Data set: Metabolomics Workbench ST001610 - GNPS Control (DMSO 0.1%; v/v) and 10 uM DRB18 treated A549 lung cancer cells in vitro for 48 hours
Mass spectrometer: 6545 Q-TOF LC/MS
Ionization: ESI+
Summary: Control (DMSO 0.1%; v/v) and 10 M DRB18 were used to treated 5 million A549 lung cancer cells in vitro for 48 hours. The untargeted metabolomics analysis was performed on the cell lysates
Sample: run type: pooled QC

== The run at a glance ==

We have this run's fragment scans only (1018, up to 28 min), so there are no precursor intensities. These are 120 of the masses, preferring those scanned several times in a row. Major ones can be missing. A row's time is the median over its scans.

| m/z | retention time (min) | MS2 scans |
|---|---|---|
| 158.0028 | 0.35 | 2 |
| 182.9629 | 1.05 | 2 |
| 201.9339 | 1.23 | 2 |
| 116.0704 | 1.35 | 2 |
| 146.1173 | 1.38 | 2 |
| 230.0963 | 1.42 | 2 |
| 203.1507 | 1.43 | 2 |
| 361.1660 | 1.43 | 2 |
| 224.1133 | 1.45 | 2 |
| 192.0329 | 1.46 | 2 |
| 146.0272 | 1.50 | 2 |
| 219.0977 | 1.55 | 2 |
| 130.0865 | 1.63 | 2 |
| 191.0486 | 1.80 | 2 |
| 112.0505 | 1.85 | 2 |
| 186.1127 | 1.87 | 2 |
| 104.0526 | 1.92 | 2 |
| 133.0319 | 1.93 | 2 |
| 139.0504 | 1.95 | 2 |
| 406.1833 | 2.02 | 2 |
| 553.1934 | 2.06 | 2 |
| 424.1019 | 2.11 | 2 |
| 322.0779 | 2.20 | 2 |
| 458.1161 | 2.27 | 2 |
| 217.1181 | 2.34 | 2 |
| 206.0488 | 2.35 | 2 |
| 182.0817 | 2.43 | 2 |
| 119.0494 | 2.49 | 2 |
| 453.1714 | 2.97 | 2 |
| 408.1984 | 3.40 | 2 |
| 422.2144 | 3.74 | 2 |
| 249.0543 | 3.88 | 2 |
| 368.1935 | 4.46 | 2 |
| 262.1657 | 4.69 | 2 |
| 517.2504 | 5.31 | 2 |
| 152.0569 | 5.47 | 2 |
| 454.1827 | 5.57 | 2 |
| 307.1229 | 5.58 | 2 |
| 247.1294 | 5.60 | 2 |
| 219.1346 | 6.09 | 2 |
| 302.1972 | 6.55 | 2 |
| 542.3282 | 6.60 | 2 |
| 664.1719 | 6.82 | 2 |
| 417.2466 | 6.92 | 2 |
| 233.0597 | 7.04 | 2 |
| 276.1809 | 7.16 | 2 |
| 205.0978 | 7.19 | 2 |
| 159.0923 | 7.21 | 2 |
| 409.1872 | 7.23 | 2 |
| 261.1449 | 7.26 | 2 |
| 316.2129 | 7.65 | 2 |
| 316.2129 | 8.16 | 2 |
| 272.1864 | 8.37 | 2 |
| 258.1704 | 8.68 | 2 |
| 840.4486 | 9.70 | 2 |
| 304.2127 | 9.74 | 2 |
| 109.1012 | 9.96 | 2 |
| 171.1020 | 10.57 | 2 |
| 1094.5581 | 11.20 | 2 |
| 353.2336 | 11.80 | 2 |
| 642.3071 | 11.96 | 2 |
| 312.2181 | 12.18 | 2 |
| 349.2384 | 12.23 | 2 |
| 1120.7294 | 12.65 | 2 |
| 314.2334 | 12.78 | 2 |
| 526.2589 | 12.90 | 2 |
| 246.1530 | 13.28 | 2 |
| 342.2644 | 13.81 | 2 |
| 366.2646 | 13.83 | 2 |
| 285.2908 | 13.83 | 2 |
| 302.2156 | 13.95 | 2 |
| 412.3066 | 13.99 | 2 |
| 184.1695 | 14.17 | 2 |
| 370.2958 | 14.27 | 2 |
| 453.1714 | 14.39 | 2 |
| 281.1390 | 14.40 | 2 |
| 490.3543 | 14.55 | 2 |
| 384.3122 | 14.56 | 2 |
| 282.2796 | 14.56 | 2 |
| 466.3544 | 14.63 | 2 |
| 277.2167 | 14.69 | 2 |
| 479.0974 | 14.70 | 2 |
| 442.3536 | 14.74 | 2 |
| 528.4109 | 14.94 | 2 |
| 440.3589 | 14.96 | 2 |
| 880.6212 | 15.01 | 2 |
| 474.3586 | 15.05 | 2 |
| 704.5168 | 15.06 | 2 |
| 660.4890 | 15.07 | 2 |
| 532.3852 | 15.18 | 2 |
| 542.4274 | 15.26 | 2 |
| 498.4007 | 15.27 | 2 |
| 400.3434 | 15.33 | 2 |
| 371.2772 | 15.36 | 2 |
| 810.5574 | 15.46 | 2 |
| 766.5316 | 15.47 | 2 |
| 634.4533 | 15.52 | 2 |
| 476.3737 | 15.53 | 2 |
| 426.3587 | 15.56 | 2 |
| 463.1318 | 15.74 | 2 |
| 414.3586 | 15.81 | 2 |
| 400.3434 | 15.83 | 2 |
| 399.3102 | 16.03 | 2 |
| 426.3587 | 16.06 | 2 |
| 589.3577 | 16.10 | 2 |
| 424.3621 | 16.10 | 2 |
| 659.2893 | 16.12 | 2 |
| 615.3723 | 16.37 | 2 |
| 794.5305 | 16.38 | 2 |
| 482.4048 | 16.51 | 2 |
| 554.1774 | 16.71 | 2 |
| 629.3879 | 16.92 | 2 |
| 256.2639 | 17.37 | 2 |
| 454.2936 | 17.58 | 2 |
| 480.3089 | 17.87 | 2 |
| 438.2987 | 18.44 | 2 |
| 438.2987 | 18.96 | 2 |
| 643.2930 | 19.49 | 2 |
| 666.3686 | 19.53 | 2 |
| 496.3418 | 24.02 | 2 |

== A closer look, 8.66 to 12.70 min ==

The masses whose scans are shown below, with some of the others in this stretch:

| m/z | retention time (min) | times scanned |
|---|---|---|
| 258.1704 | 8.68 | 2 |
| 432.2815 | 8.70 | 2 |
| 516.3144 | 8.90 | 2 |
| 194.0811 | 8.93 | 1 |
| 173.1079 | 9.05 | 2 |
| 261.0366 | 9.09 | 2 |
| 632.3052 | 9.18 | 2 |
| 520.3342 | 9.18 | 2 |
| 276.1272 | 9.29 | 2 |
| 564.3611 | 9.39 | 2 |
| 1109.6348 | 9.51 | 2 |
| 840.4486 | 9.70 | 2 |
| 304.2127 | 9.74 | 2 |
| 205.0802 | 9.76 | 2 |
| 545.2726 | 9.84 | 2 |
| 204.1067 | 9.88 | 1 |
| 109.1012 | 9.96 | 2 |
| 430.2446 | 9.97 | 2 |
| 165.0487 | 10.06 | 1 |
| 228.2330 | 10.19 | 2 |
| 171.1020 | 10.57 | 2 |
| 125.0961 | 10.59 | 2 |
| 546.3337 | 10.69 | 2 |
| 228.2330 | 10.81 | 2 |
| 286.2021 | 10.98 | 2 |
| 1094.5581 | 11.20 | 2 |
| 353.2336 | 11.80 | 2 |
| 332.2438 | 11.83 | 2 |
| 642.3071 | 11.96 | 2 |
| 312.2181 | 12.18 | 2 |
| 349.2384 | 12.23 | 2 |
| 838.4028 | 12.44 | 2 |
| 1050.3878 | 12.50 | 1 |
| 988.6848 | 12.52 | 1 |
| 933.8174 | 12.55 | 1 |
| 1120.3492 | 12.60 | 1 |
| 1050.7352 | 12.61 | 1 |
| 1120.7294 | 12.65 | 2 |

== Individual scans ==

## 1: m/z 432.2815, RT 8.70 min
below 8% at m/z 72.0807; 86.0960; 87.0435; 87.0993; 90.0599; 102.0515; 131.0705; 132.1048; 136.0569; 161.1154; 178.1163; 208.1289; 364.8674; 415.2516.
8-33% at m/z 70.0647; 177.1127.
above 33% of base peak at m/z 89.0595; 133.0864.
Likely Nonaethylene glycol, OCCOCCOCCOCCOCCOCCOCCOCCOCCO (C18H38O10, [M+NH4]+).
Peaks: 89.0595 C4H9O2+ from *CCOCCO; 133.0864 C6H13O3+ from *CCOCCOCCO; 177.1127 C8H17O4+ from *CCOCCOCCOCCO; 415.2516 C18H39O10+ (NH3 lost)
Structure candidates for C18H38O10 [M+NH4]+, most likely first: Nonaethylene glycol, OCCOCCOCCOCCOCCOCCOCCOCCOCCO: 84%; not listed: 16%

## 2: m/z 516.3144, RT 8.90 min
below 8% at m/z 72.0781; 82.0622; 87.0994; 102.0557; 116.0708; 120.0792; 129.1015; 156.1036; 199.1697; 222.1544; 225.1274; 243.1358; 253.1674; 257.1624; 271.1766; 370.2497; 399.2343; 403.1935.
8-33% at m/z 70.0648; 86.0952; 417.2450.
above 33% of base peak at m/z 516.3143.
Small ions: 116.0708 C5H10NO2+, 102.0557 C4H8NO2+, 70.0648 C4H8N+.

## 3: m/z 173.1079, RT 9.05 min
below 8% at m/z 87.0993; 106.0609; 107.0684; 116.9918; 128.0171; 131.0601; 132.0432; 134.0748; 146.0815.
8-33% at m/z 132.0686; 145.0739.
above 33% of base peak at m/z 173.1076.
Best ion formula, uncertain: C11H13N2+.

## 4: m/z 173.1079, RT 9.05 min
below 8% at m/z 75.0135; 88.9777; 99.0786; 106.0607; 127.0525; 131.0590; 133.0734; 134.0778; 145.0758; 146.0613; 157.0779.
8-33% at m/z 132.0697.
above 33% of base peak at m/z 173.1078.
Ion formula C11H13N2+; adduct and structure open.

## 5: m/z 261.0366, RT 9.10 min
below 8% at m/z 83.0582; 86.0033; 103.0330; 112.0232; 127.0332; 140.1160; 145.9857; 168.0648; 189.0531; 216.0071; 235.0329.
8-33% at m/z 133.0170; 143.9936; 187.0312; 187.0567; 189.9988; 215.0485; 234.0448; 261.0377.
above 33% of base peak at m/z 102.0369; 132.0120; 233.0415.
Best ion formula, uncertain: C9H13N2O3S2+.
Peaks: 102.0369 C4H8NS+ (C5H5NO3S lost); 103.0330 C3H7N2S+ (C6H6O3S lost); 127.0332 C5H7N2S+ (C4H6O3S lost); 132.0120 C4H6NO2S+ (C5H7NOS lost); 143.9936 C5H6NS2+ (C4H7NO3 lost); 168.0648 C8H10NO3+ (CH3NS2 lost); 189.9988 C6H8NO2S2+ (C3H5NO lost); 215.0485 C8H11N2O3S+ (CH2S lost); 233.0415 C8H13N2O2S2+ (CO lost); 261.0377 C9H13N2O3S2+ precursor

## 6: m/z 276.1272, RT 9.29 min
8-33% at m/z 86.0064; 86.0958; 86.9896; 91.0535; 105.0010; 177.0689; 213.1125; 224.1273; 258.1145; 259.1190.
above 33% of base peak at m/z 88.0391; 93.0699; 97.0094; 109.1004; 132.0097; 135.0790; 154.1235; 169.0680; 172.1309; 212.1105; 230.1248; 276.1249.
Tentatively 2-(7-carboxyheptyl)-1,3-thiazolidine-4-carboxylic acid, O=C(O)CCCCCCCC1NC(C(=O)O)CS1 (C12H21NO4S, [M+H]+). Likely class: Carboxylic acids and derivatives.
Peaks: 86.0064 C3H4NS+ (C9H18O4 lost); 86.0958 C5H12N+ (C7H10O4S lost); 86.9896 C3H3OS+ (C9H19NO3 lost); 88.0391 C3H6NO2+ (C9H16O2S lost); 91.0535 C7H7+; 93.0699 C7H9+ (C5H13NO4S lost); 105.0010 C3H5O2S+ (C9H17NO2 lost); 109.1004 C8H13+ (C4H9NO4S lost); 154.1235 C9H16NO+ (C3H6O3S lost); 169.0680 C9H13OS+ (C3H9NO3 lost); 212.1105 C11H18NOS+ (CH2O2 + H2O lost); 224.1273 C12H18NO3+; 258.1145 C12H20NO3S+ (H2O lost); 276.1249 C12H22NO4S+ precursor
Structure candidates for C12H21NO4S [M+H]+, most likely first: 2-(7-carboxyheptyl)-1,3-thiazolidine-4-carboxylic acid, O=C(O)CCCCCCCC1NC(C(=O)O)CS1: 63%; not listed: 37%

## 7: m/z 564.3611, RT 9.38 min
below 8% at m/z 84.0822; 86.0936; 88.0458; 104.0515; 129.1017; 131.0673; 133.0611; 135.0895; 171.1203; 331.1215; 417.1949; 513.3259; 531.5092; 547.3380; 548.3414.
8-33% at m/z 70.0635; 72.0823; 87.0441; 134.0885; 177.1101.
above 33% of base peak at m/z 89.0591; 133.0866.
Small ions: 133.0866 C6H13O3+, 89.0591 C4H9O2+, 87.0441 C4H7O2+.

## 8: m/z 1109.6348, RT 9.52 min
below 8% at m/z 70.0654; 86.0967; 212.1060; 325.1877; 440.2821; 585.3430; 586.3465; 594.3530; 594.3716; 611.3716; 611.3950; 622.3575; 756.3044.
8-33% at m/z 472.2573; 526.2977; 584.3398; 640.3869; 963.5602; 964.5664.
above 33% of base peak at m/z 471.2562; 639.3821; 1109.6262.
Small ions: 86.0967 C5H12N+, 70.0654 C4H8N+.

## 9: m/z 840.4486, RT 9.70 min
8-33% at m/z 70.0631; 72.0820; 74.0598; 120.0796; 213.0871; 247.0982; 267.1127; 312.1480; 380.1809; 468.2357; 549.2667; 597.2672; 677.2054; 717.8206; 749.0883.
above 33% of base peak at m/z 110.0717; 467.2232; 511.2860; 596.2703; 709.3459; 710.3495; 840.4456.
Best ion formula, uncertain: C37H62N9O13+.
Peaks: 74.0598 C3H8NO+; 110.0717 C5H8N3+; 267.1127 C16H15N2O2+; 312.1480 C21H18N3+; 597.2672 C28H41N2O12+; 709.3459 C35H47N7O9+•; 840.4456 C37H62N9O13+ precursor

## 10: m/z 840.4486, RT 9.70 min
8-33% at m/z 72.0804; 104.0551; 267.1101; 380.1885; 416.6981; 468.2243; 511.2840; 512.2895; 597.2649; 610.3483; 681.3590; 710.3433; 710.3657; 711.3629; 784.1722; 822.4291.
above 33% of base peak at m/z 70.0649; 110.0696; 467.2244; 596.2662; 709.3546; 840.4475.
Best ion formula, uncertain: C37H62N9O13+.
Peaks: 70.0649 C4H8N+; 72.0804 C4H10N+; 711.3629 C31H51N8O11+ (C6H11NO2 lost); 840.4475 C37H62N9O13+ precursor

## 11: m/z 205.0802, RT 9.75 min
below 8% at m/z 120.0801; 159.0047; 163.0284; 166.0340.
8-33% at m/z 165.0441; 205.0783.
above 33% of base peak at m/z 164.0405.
Ion C11H13N2S+, likely [M+H]+ of C11H12N2S; structure open.
Peaks: 120.0801 C8H10N+ (C3H3NS lost); 164.0405 C8H8N2S+•; 205.0783 C11H13N2S+ precursor
Structure candidates for C11H12N2S [M+H]+, most likely first: 1-methyl-2-prop-2-enylsulfanylbenzimidazole, C=CCSc1nc2ccccc2n1C: 21%; not listed: 79%

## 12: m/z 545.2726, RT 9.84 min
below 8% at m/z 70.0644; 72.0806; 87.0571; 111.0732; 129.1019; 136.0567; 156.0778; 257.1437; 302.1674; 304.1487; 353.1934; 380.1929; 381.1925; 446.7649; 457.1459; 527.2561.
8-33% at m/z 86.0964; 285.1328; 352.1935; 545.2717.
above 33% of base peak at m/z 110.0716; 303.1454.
Ion C26H37N6O7+, likely [M+H]+ of C26H36N6O7; structure open.
Peaks: 70.0644 C4H8N+; 86.0964 C5H12N+; 110.0716 C5H8N3+; 129.1019 C6H13N2O+; 380.1929 C17H26N5O5+ (C9H11NO2 lost); 545.2717 C26H37N6O7+ precursor

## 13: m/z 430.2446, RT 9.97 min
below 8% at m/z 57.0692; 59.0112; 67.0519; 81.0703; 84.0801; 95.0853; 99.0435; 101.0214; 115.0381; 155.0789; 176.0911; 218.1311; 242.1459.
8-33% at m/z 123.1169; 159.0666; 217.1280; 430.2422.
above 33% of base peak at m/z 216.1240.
Likely COC(=O)CCC(=O)OCCN1C(C)(C)CC(OC(=O)CCC(=O)OC)CC1(C)C (C21H35NO8, [M+H]+).
Peaks: 81.0703 C6H9+; 84.0801 C5H10N+ tetrahydropyridinium (piperidine type); 99.0435 C5H7O2+; 115.0381 C5H7O3+ from *C(=O)CCC(=O)OC; 123.1169 C9H15+; 176.0911 C7H14NO4+; 216.1240 C10H18NO4+; 430.2422 C21H36NO8+ precursor
Structure candidates for C21H35NO8 [M+H]+, most likely first: COC(=O)CCC(=O)OCCN1C(C)(C)CC(OC(=O)CCC(=O)OC)CC1(C)C: 77%; not listed: 23%

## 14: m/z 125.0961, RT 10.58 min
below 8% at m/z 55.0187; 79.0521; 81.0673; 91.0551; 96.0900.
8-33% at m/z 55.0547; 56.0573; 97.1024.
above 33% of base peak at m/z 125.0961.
Best ion formula, uncertain: C8H13O+.

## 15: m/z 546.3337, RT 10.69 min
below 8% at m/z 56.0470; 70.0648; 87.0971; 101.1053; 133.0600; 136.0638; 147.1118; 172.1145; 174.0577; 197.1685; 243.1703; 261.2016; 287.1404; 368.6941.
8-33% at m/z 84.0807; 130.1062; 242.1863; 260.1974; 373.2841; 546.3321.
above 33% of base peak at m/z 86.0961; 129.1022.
Small ions: 147.1118 C6H15N2O2+, 86.0961 C5H12N+, 84.0807 C5H10N+. Formula candidates: C33H44N3O4+ 0.48.

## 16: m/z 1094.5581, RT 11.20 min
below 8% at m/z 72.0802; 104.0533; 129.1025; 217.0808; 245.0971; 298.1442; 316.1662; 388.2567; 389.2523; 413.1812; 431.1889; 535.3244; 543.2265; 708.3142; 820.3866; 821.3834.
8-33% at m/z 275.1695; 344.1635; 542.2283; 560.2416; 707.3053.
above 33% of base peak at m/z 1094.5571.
Small ions: 129.1025 C6H13N2O+, 72.0802 C4H10N+.

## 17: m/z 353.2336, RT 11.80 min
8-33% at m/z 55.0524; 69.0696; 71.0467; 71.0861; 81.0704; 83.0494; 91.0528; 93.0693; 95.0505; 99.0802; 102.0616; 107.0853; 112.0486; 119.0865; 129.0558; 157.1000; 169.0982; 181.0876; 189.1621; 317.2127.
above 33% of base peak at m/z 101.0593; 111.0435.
Tentatively PGI2, CCCCCC(O)C=CC1C(O)CC2OC(=CCCCC(=O)O)CC21 or a related isomer (C20H32O5, [M+H]+).
Peaks: 69.0696 C5H9+; 71.0861 C5H11+; 81.0704 C6H9+; 83.0494 C5H7O+; 93.0693 C7H9+; 99.0802 C6H11O+; 101.0593 C5H9O2+; 107.0853 C8H11+; 111.0435 C6H7O2+; 317.2127 C20H29O3+ (2 H2O lost)

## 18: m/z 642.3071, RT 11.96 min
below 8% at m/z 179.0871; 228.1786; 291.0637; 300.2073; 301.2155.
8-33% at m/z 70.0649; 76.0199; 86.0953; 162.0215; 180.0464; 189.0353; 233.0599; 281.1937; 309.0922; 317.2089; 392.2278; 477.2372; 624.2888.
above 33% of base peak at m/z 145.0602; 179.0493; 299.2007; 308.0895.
Ion C30H48N3O10S+, likely [M+H]+ of C30H47N3O10S; structure open. Likely class: Carboxylic acids and derivatives.
Peaks: 70.0649 C4H8N+; 86.0953 C5H12N+; 145.0602 C5H9N2O3+; 162.0215 C5H8NO3S+; 189.0353 C2H9N2O8+; 228.1786 C13H26NS+; 281.1937 C17H29OS+; 299.2007 C20H27O2+; 300.2073 C18H26N3O+; 301.2155 C20H29O2+; 392.2278 C18H34NO8+; 477.2372 C28H33N2O5+
Structure candidates for C30H47N3O10S [M+H]+, most likely first: prostaglandin J2-S-(S)-glutathione, CCCCCC(O)C=CC1C(=O)CC(SCC(NC(=O)CCC(N)C(=O)O)C(=O)NCC(=O)O)C1CC=CCCCC(=O)O: 28%; prostaglandin A2-S-(R)-glutathione, CCCCCC(O)C=CC1C(SCC(NC(=O)CCC(N)C(=O)O)C(=O)NCC(=O)O)CC(=O)C1CC=CCCCC(=O)O: 18%; not listed: 54%

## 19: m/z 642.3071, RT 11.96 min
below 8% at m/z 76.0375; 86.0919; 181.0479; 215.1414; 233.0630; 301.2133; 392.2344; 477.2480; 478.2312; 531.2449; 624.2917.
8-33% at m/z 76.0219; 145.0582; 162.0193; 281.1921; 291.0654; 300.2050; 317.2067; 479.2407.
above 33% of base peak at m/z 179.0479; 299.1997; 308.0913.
Ion C30H48N3O10S+, likely [M+H]+ of C30H47N3O10S; structure open. Likely class: Carboxylic acids and derivatives.
Peaks: 76.0219 C2H6NS+; 233.0630 C13H13O2S+; 281.1921 C17H29OS+; 299.1997 C20H27O2+; 301.2133 C15H29N2O4+; 317.2067 C15H29N2O5+; 392.2344 C21H34N3O2S+; 478.2312 C27H32N3O5+; 624.2917 C30H46N3O9S+ (H2O lost)
Structure candidates for C30H47N3O10S [M+H]+, most likely first: prostaglandin J2-S-(S)-glutathione, CCCCCC(O)C=CC1C(=O)CC(SCC(NC(=O)CCC(N)C(=O)O)C(=O)NCC(=O)O)C1CC=CCCCC(=O)O: 28%; prostaglandin A2-S-(R)-glutathione, CCCCCC(O)C=CC1C(SCC(NC(=O)CCC(N)C(=O)O)C(=O)NCC(=O)O)CC(=O)C1CC=CCCCC(=O)O: 18%; not listed: 54%

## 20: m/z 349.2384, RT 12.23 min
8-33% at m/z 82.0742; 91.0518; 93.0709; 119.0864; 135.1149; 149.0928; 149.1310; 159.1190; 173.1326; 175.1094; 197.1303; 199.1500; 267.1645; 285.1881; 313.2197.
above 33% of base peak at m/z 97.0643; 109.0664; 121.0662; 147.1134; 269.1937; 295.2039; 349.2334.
Small ions: 173.1326 C13H17+, 119.0864 C9H11+.

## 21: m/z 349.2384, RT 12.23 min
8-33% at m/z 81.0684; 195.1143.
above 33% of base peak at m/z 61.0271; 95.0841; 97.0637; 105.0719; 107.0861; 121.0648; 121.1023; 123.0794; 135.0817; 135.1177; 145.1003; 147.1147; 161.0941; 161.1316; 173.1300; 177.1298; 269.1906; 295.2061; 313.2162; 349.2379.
Ion formula C21H33O4+; adduct and structure open. This scan alone may not settle the call.

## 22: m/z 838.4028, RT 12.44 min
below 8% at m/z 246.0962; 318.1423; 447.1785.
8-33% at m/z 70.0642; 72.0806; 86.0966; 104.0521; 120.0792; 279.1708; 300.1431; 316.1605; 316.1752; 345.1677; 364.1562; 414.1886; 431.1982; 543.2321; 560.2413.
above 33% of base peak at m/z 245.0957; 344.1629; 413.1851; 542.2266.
Best ion formula, uncertain: C38H60N7O12S+.
Peaks: 70.0642 C4H8N+; 72.0806 C4H10N+; 86.0966 C5H12N+; 104.0521 C4H10NS+; 279.1708 C15H23N2O3+

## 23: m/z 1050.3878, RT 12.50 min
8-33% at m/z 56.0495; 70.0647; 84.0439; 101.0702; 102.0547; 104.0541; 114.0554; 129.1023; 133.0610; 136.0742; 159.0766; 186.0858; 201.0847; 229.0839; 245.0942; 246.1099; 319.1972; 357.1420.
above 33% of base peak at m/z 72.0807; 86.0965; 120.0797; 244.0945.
Small ions: 114.0554 C5H8NO2+, 102.0547 C4H8NO2+, 101.0702 C4H9N2O+, 86.0965 C5H12N+, 84.0439 C4H6NO+, 72.0807 C4H10N+, 70.0647 C4H8N+, 56.0495 C3H6N+.

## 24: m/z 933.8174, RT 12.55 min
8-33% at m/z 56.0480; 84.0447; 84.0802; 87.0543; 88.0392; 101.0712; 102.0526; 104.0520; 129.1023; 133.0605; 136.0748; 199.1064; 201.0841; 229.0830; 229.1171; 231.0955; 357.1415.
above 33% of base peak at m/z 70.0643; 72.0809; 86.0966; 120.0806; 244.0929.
Small ions: 129.1023 C6H13N2O+, 120.0806 C8H10N+, 101.0712 C4H9N2O+, 88.0392 C3H6NO2+, 87.0543 C3H7N2O+, 86.0966 C5H12N+, 84.0802 C5H10N+, 84.0447 C4H6NO+, 72.0809 C4H10N+, 70.0643 C4H8N+.

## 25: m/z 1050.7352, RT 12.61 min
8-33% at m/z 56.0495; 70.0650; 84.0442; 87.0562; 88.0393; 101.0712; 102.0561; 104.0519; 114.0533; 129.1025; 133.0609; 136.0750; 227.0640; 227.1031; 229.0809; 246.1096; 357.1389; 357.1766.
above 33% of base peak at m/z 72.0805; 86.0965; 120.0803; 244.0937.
Small ions: 129.1025 C6H13N2O+, 120.0803 C8H10N+, 101.0712 C4H9N2O+, 88.0393 C3H6NO2+, 87.0562 C3H7N2O+, 86.0965 C5H12N+, 84.0442 C4H6NO+, 72.0805 C4H10N+, 70.0650 C4H8N+, 56.0495 C3H6N+.

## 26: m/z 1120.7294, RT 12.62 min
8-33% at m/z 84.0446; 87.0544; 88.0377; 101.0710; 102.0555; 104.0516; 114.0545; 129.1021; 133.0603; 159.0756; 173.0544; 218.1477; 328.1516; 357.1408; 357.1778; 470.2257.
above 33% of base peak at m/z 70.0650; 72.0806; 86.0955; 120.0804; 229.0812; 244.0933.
Small ions: 159.0756 C6H11N2O3+, 120.0804 C8H10N+, 114.0545 C5H8NO2+, 102.0555 C4H8NO2+, 101.0710 C4H9N2O+, 87.0544 C3H7N2O+, 86.0955 C5H12N+, 84.0446 C4H6NO+, 72.0806 C4H10N+, 70.0650 C4H8N+.

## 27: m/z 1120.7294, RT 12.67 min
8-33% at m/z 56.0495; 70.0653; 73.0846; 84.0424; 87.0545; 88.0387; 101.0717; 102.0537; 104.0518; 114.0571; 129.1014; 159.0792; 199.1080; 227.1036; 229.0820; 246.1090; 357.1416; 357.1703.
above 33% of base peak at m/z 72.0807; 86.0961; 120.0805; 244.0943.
Small ions: 120.0805 C8H10N+, 101.0717 C4H9N2O+, 88.0387 C3H6NO2+, 87.0545 C3H7N2O+, 86.0961 C5H12N+, 72.0807 C4H10N+, 70.0653 C4H8N+, 56.0495 C3H6N+.

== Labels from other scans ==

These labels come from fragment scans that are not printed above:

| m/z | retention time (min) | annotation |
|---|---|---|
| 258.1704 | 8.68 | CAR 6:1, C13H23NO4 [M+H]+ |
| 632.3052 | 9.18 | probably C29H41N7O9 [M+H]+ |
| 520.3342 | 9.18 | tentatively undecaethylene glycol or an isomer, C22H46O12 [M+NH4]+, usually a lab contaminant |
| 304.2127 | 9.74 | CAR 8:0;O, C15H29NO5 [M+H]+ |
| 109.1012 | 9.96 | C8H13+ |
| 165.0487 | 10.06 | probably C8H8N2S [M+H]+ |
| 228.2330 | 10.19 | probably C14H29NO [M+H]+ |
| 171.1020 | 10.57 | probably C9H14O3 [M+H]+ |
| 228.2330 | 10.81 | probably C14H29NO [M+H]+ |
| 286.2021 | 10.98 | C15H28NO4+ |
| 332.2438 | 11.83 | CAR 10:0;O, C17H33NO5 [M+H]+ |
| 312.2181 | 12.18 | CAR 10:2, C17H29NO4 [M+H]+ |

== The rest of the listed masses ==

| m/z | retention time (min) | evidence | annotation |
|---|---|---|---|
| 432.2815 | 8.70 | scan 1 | likely Nonaethylene glycol, C18H38O10 [M+NH4]+, usually a lab contaminant |
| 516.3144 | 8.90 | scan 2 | unknown |
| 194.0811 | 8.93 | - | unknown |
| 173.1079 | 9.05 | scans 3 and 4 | tentatively C11H13N2+ |
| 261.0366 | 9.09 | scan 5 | tentatively C9H13N2O3S2+ |
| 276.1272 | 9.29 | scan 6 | tentatively 2-(7-carboxyheptyl)-1,3-thiazolidine-4-carboxylic acid, C12H21NO4S [M+H]+ |
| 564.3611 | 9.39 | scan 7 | unknown |
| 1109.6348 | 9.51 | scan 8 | unknown |
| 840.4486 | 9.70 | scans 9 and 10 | tentatively C37H62N9O13+ |
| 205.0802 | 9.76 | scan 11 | probably C11H12N2S [M+H]+ |
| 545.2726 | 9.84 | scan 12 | probably C26H36N6O7 [M+H]+ |
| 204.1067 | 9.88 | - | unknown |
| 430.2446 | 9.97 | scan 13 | likely COC(=O)CCC(=O)OCCN1C(C)(C)CC(OC(=O)CCC(=O)OC)CC1(C)C, C21H35NO8 [M+H]+, usually a lab contaminant |
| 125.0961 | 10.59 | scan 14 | tentatively C8H13O+ |
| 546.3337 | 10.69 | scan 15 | unknown |
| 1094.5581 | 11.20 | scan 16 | unknown |
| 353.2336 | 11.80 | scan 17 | tentatively PGI2 or an isomer, C20H32O5 [M+H]+ |
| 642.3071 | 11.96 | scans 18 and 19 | probably C30H47N3O10S [M+H]+ |
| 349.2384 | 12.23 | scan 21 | probably C21H33O4+ |
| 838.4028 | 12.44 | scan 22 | tentatively C38H60N7O12S+ |
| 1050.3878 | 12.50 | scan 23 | unknown |
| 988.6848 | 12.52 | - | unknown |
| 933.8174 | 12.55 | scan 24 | unknown |
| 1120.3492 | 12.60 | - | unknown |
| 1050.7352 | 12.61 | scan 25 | unknown |
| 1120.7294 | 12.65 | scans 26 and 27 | unknown |